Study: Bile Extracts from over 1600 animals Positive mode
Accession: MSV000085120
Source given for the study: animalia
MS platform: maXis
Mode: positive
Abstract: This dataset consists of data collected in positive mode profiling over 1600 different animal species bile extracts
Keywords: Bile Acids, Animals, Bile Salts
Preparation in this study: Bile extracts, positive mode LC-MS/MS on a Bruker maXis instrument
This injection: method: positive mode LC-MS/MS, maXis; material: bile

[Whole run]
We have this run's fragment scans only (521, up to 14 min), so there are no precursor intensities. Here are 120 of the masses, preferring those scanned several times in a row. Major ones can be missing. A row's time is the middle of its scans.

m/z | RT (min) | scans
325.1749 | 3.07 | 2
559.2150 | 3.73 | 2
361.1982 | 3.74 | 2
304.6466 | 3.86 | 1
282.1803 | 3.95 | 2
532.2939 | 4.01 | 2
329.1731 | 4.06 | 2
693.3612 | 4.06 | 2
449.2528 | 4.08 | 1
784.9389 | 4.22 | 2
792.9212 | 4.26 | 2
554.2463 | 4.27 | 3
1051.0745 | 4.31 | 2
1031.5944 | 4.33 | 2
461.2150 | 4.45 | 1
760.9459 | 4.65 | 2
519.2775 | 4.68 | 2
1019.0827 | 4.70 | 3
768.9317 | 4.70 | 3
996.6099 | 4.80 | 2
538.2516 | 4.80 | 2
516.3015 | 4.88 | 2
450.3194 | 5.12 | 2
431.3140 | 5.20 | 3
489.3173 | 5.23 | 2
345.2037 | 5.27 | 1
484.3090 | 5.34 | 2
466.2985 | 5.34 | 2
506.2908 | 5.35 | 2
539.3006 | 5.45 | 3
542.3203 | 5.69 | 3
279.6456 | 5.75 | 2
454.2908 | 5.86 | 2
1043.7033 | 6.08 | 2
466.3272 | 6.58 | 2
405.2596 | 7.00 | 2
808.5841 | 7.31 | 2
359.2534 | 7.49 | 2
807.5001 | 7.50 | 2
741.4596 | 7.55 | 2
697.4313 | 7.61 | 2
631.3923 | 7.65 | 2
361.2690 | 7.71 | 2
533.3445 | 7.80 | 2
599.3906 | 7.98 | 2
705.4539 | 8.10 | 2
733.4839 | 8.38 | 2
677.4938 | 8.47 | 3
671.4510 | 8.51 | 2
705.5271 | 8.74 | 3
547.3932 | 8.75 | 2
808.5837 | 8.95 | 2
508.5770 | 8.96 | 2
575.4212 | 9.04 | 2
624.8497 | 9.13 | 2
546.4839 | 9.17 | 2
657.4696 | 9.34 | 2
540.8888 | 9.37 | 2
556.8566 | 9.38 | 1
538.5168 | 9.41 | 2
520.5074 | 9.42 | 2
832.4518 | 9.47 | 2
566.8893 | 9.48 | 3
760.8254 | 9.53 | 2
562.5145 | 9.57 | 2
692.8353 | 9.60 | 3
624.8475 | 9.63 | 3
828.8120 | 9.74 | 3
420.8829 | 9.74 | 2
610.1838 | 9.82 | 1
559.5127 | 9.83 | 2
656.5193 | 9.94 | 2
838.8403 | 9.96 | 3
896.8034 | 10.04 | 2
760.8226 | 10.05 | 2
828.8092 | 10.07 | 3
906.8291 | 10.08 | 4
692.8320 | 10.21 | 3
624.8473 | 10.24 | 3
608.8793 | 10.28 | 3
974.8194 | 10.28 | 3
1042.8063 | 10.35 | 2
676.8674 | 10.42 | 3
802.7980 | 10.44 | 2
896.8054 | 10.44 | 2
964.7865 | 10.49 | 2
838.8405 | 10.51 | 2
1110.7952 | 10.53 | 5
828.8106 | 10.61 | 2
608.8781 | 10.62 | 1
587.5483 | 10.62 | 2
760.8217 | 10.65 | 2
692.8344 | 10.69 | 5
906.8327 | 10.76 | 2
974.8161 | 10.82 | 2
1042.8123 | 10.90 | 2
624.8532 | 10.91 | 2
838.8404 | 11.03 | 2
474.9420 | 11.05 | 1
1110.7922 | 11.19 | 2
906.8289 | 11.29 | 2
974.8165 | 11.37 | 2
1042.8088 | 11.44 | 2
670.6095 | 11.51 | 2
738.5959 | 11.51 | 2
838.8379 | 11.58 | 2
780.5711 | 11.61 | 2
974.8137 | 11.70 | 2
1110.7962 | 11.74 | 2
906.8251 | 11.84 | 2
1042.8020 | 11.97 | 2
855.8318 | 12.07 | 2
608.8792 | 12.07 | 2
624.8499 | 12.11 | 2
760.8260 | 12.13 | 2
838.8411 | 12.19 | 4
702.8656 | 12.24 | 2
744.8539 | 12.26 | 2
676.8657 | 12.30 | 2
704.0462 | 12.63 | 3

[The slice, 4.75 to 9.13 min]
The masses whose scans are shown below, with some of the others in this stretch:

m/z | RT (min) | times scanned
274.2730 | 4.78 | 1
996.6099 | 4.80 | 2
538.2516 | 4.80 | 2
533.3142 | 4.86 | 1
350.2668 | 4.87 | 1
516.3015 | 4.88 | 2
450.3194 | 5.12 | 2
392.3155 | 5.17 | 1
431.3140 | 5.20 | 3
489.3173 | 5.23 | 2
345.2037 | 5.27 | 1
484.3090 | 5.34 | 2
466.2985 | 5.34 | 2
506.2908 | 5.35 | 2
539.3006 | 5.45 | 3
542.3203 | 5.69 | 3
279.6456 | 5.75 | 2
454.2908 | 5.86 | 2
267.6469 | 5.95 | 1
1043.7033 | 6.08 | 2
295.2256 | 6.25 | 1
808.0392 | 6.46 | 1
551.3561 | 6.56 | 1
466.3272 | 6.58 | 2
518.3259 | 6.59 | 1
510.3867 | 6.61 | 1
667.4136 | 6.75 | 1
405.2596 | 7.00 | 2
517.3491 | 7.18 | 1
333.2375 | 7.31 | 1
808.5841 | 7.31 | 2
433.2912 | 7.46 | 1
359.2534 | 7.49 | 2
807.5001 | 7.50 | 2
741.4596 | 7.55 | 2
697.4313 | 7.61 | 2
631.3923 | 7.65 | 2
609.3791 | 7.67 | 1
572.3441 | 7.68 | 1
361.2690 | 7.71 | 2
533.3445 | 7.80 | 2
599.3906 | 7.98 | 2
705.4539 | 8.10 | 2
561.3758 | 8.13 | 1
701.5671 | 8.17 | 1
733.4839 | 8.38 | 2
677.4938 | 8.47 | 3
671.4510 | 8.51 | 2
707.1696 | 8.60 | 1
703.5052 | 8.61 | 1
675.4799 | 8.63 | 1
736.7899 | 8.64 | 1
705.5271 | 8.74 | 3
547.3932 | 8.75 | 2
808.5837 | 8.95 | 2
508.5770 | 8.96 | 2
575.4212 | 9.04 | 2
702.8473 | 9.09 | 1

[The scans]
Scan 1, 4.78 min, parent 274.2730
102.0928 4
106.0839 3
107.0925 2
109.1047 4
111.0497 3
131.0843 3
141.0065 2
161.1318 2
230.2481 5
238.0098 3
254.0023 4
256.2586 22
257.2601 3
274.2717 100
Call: The ion is C16H36NO2+. This scan alone may not settle the call.

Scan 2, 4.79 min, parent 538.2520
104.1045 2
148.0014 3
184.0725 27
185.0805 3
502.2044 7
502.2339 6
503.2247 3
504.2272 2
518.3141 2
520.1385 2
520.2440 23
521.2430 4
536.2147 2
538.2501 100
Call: Precursor loses H2O to 520.2440, 2 H2O to 502.2339. Formula candidates: C27H35F3N3O5+, score 0.11. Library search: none.

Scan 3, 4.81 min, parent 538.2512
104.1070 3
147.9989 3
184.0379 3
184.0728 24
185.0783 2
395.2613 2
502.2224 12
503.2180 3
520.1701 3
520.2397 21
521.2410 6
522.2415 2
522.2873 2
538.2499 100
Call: Precursor loses H2O to 520.2397, H2O + NH3 to 503.2180. Fragments with one fitting formula: 104.1070 C5H14NO+. No formula scored well. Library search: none.

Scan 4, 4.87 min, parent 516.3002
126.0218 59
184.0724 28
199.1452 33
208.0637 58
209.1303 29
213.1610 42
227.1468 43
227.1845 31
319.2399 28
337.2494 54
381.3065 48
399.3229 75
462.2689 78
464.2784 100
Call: Likely Taurocholic acid, CC(CCC(=O)NCCS(=O)(=O)O)C1CCC2C3C(O)CC4CC(O)CCC4(C)C3CC(O)C12C or a close isomer (C26H45NO7S, [M+H]+). Estimated probability 0.82.
Ranked candidates for C26H45NO7S [M+H]+:
- Taurocholic acid, CC(CCC(=O)NCCS(=O)(=O)O)C1CCC2C3C(O)CC4CC(O)CCC4(C)C3CC(O)C12C: 31%
- CC(CCC(=O)NCCS(=O)(=O)O)C1CCC2C3(O)CCC4CC(O)CCC4(C)C3CC(O)C12C: 4%
- CC(CCC(=O)NCCS(=O)(=O)O)C1CCC2C3C(O)CC4CC(O)CCC4(C)C3C(O)CC12C: 3%
- CC(CCC(=O)NCCS(=O)(=O)O)C1CCC2C3CC(O)C4CC(O)CCC4(C)C3CC(O)C12C: 3%
- not listed: 59%
Peak formulas, by exact mass:
- 126.0218 C2H8NO3S+
- 199.1452 C15H19+
- 208.0637 C7H14NO4S+
- 209.1303 C16H17+
- 213.1610 C16H21+
- 227.1468 C13H23OS+
- 227.1845 C14H27S+
- 319.2399 C24H31+
- 337.2494 C24H33O+
- 462.2689 C26H40NO4S+

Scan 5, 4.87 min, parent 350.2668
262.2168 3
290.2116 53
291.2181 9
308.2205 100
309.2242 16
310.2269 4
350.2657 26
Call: The ion is C21H36NO3+. Estimated probability 0.94.
Peak formulas, by exact mass:
- 290.2116 C18H28NO2+
- 308.2205 C18H30NO3+
- 350.2657 C21H36NO3+ precursor

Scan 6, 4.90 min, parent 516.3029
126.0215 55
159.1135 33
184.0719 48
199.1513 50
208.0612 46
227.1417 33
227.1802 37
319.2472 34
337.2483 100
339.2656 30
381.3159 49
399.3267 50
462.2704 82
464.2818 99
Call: Precursor loses 3 H2O to 462.2704. No formula scored well. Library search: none.

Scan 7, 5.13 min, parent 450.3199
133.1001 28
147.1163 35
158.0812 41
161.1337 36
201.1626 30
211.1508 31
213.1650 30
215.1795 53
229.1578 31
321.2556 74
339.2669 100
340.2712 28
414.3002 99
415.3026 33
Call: [M+H]+ of C26H43NO5, probably Glycoursodeoxycholic acid, CC(CCC(=O)NCC(=O)O)C1CCC2C3C(O)CC4CC(O)CCC4(C)C3CCC12C. Estimated probability 0.82.
Ranked candidates for C26H43NO5 [M+H]+:
- Glycoursodeoxycholic acid, CC(CCC(=O)NCC(=O)O)C1CCC2C3C(O)CC4CC(O)CCC4(C)C3CCC12C: 82%
- glycodeoxycholic acid, CC(CCC(=O)NCC(=O)O)C1CCC2C3CCC4CC(O)CCC4(C)C3CC(O)C12C: 3%
- not listed: 15%
Peak formulas, by exact mass:
- 133.1001 C10H13+
- 147.1163 C11H15+
- 158.0812 C7H12NO3+ (*C(C)CCC(=O)NCC(=O)O)
- 201.1626 C15H21+
- 213.1650 C16H21+
- 215.1795 C16H23+
- 229.1578 C16H21O+
- 321.2556 C24H33+
- 339.2669 C24H35O+
- 414.3002 C26H40NO3+

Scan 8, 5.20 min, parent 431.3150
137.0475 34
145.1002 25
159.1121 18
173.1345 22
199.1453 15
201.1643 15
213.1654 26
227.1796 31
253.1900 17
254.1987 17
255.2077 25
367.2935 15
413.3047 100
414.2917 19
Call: The ion is C27H43O4+. This scan alone may not settle the call. Estimated probability 0.97.
Peak formulas, by exact mass:
- 145.1002 C11H13+
- 199.1453 C15H19+
- 201.1643 C15H21+
- 227.1796 C17H23+
- 255.2077 C19H27+
- 413.3047 C27H41O3+

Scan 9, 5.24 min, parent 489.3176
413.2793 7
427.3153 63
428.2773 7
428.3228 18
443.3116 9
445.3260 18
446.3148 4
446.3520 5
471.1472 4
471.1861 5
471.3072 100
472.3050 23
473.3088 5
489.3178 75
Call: Ion C27H46NaO6+, likely [M+Na]+ of C27H46O6; structure open. Estimated probability 0.94.
Ranked candidates for C27H46O6 [M+Na]+:
- CC(CCC(O)C(C)C(=O)O)C1CCC2C3C(O)CC4CC(O)CCC4(C)C3CC(O)C12C: 7%
- CC(CCCC(C)(O)C(=O)O)C1CCC2C3C(O)CC4CC(O)CCC4(C)C3CC(O)C12C: 5%
- not listed: 88%
Peak formulas, by exact mass:
- 427.3153 C26H44NaO3+
- 443.3116 C26H44NaO4+
- 445.3260 C26H46NaO4+
- 471.3072 C27H44NaO5+
- 489.3178 C27H46NaO6+ precursor

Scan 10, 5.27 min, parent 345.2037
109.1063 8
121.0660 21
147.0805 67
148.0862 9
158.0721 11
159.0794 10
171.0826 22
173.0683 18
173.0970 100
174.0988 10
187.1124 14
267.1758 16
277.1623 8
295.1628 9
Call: Ion C21H29O4+, likely [M+H]+ of C21H28O4; structure open. Estimated probability 0.84.
Ranked candidates:
- Deprodone, CC(=O)C1(O)CCC2C3CCC4=CC(=O)C=CC4(C)C3C(O)CC21C as [M+H]+: 27%
- CC1(O)OCC23CC(O)C4C(CCC5=CC(=O)C=CC54C)C2CCC13 as [M+H]+: 8%
- CC(=O)OC1CCC2C3CCC4=CC(=O)C=CC4(C)C3C(O)CC12C as [M+H]+: 5%
- 20beta-Dihydroprednisolone, CC12C=CC(=O)C=C1CCC1C2C(O)CC2(C)C1CCC2(O)C(O)CO as [M+H-H2O]+: 4%
- not listed: 56%
Peak formulas, by exact mass:
- 121.0660 C8H9O+
- 147.0805 C10H11O+
- 159.0794 C11H11O+
- 173.0970 C12H13O+
- 187.1124 C13H15O+
- 267.1758 C19H23O+

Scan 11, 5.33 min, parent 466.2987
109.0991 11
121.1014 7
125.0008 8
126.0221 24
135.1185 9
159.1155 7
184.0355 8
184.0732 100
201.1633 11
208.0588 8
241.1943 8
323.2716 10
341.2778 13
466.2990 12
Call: Fragments with one fitting formula: 121.1014 C9H13+. No formula scored well. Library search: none. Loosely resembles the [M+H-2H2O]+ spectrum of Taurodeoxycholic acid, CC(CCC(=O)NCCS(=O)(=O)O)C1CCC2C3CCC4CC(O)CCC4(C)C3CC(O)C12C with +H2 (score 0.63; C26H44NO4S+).

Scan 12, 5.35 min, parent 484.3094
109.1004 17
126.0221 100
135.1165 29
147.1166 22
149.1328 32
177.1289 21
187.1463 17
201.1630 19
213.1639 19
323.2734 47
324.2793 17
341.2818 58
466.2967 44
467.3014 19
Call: Putatively Taurolithocholic acid (C26H45NO5S, [M+H]+): CC(CCC(=O)NCCS(=O)(=O)O)C1CCC2C3CCC4CC(O)CCC4(C)C3CCC12C Ambiguous: CC(CCC(=O)NCCS(=O)(=O)O)C1CCC2C3CCC4CCCCC4(C)C3CC(O)C12C fits too.
Peak formulas, by exact mass:
- 109.1004 C8H13+
- 126.0221 C2H8NO3S+
- 135.1165 C10H15+
- 147.1166 C11H15+
- 149.1328 C11H17+
- 177.1289 C9H21OS+
- 187.1463 C14H19+
- 201.1630 C15H21+
- 213.1639 C16H21+
- 341.2818 C24H37O+
- 466.2967 C26H44NO4S+

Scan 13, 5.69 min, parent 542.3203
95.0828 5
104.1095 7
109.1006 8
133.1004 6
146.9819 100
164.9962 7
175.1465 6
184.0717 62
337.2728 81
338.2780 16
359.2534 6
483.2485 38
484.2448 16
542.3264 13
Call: Ion C26H50NNaO7P+, likely [M+Na]+ of C26H50NO7P; structure open. Estimated probability 0.95. Class: Glycerophospholipids.
Peak formulas, by exact mass:
- 109.1006 C8H13+
- 133.1004 C10H13+
- 483.2485 C23H41NaO7P+
- 484.2448 C22H40NNaO7P+

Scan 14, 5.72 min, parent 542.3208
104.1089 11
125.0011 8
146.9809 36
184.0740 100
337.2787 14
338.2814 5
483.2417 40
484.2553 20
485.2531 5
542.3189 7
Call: Best ion formula, uncertain: C26H50NNaO7P+. Estimated probability 0.87.
Peak formulas, by exact mass:
- 146.9809 C2H5NaO4P+
- 483.2417 C23H41NaO7P+
- 542.3189 C26H50NNaO7P+ precursor

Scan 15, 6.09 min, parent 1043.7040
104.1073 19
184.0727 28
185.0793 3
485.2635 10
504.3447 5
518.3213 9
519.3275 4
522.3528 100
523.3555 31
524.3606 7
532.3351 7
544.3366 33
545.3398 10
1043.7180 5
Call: The ion is C52H105N2O14P2+. Much of the strong signal is not assigned to this ion.

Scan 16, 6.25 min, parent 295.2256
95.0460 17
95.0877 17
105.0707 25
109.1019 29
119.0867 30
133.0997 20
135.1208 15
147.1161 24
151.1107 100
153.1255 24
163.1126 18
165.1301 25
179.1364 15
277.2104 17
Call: The ion is C18H31O3+. Estimated probability 0.99.
Peak formulas, by exact mass:
- 105.0707 C8H9+
- 109.1019 C8H13+
- 119.0867 C9H11+
- 133.0997 C10H13+
- 147.1161 C11H15+
- 151.1107 C10H15O+
- 153.1255 C10H17O+
- 163.1126 C11H15O+

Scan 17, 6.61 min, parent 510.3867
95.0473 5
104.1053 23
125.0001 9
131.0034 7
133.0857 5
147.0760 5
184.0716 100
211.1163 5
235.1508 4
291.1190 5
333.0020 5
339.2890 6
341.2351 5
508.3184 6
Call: Ion C26H57NO6P+, likely [M+H]+ of C26H56NO6P; structure open. Estimated probability 0.91. Class: Glycerophospholipids.
Peak formulas, by exact mass:
- 95.0473 C6H7O+
- 104.1053 C5H14NO+
- 125.0001 C2H6O4P+
- 184.0716 C5H15NO4P+

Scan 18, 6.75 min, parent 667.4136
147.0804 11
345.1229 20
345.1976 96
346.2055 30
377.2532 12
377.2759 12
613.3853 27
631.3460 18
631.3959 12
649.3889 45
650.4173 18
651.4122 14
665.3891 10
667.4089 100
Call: Precursor loses 2 H2O to 631.3959, 3 H2O to 613.3853. No formula scored well. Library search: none.

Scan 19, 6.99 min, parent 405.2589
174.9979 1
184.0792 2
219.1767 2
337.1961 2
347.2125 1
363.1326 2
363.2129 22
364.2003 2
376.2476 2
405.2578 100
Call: Precursor loses C3H6 to 363.2129. Formula candidates: C19H37N2O7+, score 0.13. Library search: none.

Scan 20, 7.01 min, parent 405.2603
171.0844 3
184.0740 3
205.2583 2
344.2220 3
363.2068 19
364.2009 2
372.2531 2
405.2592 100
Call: Best ion formula, uncertain: C24H37O5+. Another ion of the same compound would help confirm this.

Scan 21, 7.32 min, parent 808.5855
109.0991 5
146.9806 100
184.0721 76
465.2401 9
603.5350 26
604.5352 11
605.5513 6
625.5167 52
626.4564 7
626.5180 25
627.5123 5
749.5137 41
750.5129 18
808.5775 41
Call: The ion is C46H83NO8P+. Estimated probability 0.92. Class: Glycerophospholipids. This scan alone may not settle the call.
Peak formulas, by exact mass:
- 109.0991 C8H13+
- 184.0721 C5H15NO4P+
- 465.2401 C25H38O6P+
- 603.5350 C39H71O4+
- 604.5352 C35H75NO4P+
- 605.5513 C39H73O4+
- 749.5137 C43H74O8P+
- 808.5775 C46H83NO8P+ precursor

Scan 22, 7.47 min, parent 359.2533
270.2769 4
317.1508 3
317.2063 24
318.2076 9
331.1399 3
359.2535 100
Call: Ion C21H36NaO3+, likely [M+Na]+ of C21H36O3; structure open. This scan alone may not settle the call. Estimated probability 0.83.
Peak formulas, by exact mass:
- 317.2063 C18H30NaO3+
- 359.2535 C21H36NaO3+ precursor

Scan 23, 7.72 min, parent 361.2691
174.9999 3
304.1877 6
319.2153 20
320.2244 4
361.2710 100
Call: Best ion formula, uncertain: C23H37O3+. This scan alone may not settle the call.

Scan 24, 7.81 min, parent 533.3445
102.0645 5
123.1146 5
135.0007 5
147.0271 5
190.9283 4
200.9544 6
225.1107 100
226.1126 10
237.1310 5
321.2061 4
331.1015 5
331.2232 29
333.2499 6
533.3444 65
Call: Ion C29H50NaO7+, likely [M+Na]+ of C29H50O7; structure open. Estimated probability 0.75.
Peak formulas, by exact mass:
- 237.1310 C10H21O6+
- 321.2061 C19H29O4+
- 533.3444 C29H50NaO7+ precursor

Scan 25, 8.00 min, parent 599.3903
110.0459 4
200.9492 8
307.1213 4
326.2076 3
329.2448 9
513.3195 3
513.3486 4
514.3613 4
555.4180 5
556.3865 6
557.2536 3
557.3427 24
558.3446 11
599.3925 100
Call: Precursor loses C3H6 to 557.3427, HNCO to 556.3865. No formula scored well. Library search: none.

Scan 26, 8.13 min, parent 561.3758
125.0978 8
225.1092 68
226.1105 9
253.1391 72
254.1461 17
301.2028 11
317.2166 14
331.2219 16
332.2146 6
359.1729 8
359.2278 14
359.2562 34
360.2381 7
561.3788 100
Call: Best ion formula, uncertain: C31H54NaO7+. This scan alone may not settle the call. Estimated probability 0.70.
Peak formulas, by exact mass:
- 253.1391 C12H22NaO4+
- 301.2028 C16H29O5+
- 561.3788 C31H54NaO7+ precursor

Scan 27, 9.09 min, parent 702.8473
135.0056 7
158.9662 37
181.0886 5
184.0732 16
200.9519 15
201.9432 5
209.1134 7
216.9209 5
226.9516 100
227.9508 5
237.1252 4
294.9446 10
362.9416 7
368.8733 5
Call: Likely salt cluster ion: C7H14O21P2Na9+. This scan alone may not settle the call. Estimated probability 0.73.

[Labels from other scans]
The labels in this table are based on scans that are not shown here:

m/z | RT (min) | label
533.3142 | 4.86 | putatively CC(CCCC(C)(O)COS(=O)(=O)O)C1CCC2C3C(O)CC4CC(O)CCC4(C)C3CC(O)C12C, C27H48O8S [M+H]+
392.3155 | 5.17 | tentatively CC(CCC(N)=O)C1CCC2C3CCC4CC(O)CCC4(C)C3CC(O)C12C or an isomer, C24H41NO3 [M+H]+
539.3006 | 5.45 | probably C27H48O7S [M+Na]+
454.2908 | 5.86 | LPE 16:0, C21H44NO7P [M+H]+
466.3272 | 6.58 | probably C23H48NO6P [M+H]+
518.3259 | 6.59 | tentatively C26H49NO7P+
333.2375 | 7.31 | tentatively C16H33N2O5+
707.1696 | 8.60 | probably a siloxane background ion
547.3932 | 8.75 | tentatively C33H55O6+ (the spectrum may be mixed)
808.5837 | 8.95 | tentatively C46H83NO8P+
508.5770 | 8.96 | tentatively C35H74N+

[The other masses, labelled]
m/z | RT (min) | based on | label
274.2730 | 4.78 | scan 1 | probably C16H36NO2+
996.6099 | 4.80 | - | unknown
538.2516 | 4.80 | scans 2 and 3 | unknown
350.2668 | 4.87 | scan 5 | C21H36NO3+
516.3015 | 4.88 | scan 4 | likely Taurocholic acid or an isomer, C26H45NO7S [M+H]+
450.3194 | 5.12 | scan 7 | likely Glycoursodeoxycholic acid, C26H43NO5 [M+H]+
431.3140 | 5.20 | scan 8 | probably C27H43O4+
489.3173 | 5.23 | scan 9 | probably C27H46O6 [M+Na]+
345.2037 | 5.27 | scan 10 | probably C21H28O4 [M+H]+
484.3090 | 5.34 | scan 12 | putatively Taurolithocholic acid or an isomer, C26H45NO5S [M+H]+
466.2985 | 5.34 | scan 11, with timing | probably [M+H-H2O]+ of the molecule that gives 484.3090 (putatively Taurolithocholic acid or an isomer)
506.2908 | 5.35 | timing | probably [M+Na]+ of the molecule that gives 484.3090 (putatively Taurolithocholic acid or an isomer)
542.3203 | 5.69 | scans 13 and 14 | probably C26H50NO7P [M+Na]+
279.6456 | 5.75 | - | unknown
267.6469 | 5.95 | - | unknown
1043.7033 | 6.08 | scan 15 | probably C52H105N2O14P2+ (the spectrum may be mixed)
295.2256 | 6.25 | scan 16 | C18H31O3+
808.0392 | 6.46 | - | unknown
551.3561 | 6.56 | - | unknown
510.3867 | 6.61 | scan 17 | probably C26H56NO6P [M+H]+
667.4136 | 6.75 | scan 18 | unknown
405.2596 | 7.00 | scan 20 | tentatively C24H37O5+
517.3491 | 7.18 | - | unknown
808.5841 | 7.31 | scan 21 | probably C46H83NO8P+
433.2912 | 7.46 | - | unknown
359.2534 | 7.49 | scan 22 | probably C21H36O3 [M+Na]+
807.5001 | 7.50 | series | likely a PEG-type polymer or detergent, one of a series 44.026 Da apart in neutral mass
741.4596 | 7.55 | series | likely a PEG-type polymer or detergent, one of a series 44.026 Da apart in neutral mass
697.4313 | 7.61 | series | likely a PEG-type polymer or detergent, one of a series 44.026 Da apart in neutral mass
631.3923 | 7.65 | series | likely a PEG-type polymer or detergent, one of a series 44.026 Da apart in neutral mass
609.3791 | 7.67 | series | likely a PEG-type polymer or detergent, one of a series 44.026 Da apart in neutral mass
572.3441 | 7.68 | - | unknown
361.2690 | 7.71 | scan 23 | tentatively C23H37O3+
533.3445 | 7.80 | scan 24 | probably C29H50O7 [M+Na]+
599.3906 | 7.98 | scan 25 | unknown
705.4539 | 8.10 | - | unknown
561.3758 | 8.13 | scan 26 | tentatively C31H54NaO7+
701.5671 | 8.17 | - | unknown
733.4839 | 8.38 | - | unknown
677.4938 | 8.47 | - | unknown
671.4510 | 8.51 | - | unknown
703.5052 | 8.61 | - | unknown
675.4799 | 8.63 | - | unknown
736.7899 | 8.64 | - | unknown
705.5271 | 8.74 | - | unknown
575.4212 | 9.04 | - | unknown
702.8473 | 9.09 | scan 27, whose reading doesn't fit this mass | unknown

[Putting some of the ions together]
- At 5.34 min, 3 masses probably come from one molecule, putatively Taurolithocholic acid or an isomer (C26H45NO5S): 484.3090 [M+H]+, 506.2908 [M+Na]+ and 466.2985 [M+H-H2O]+.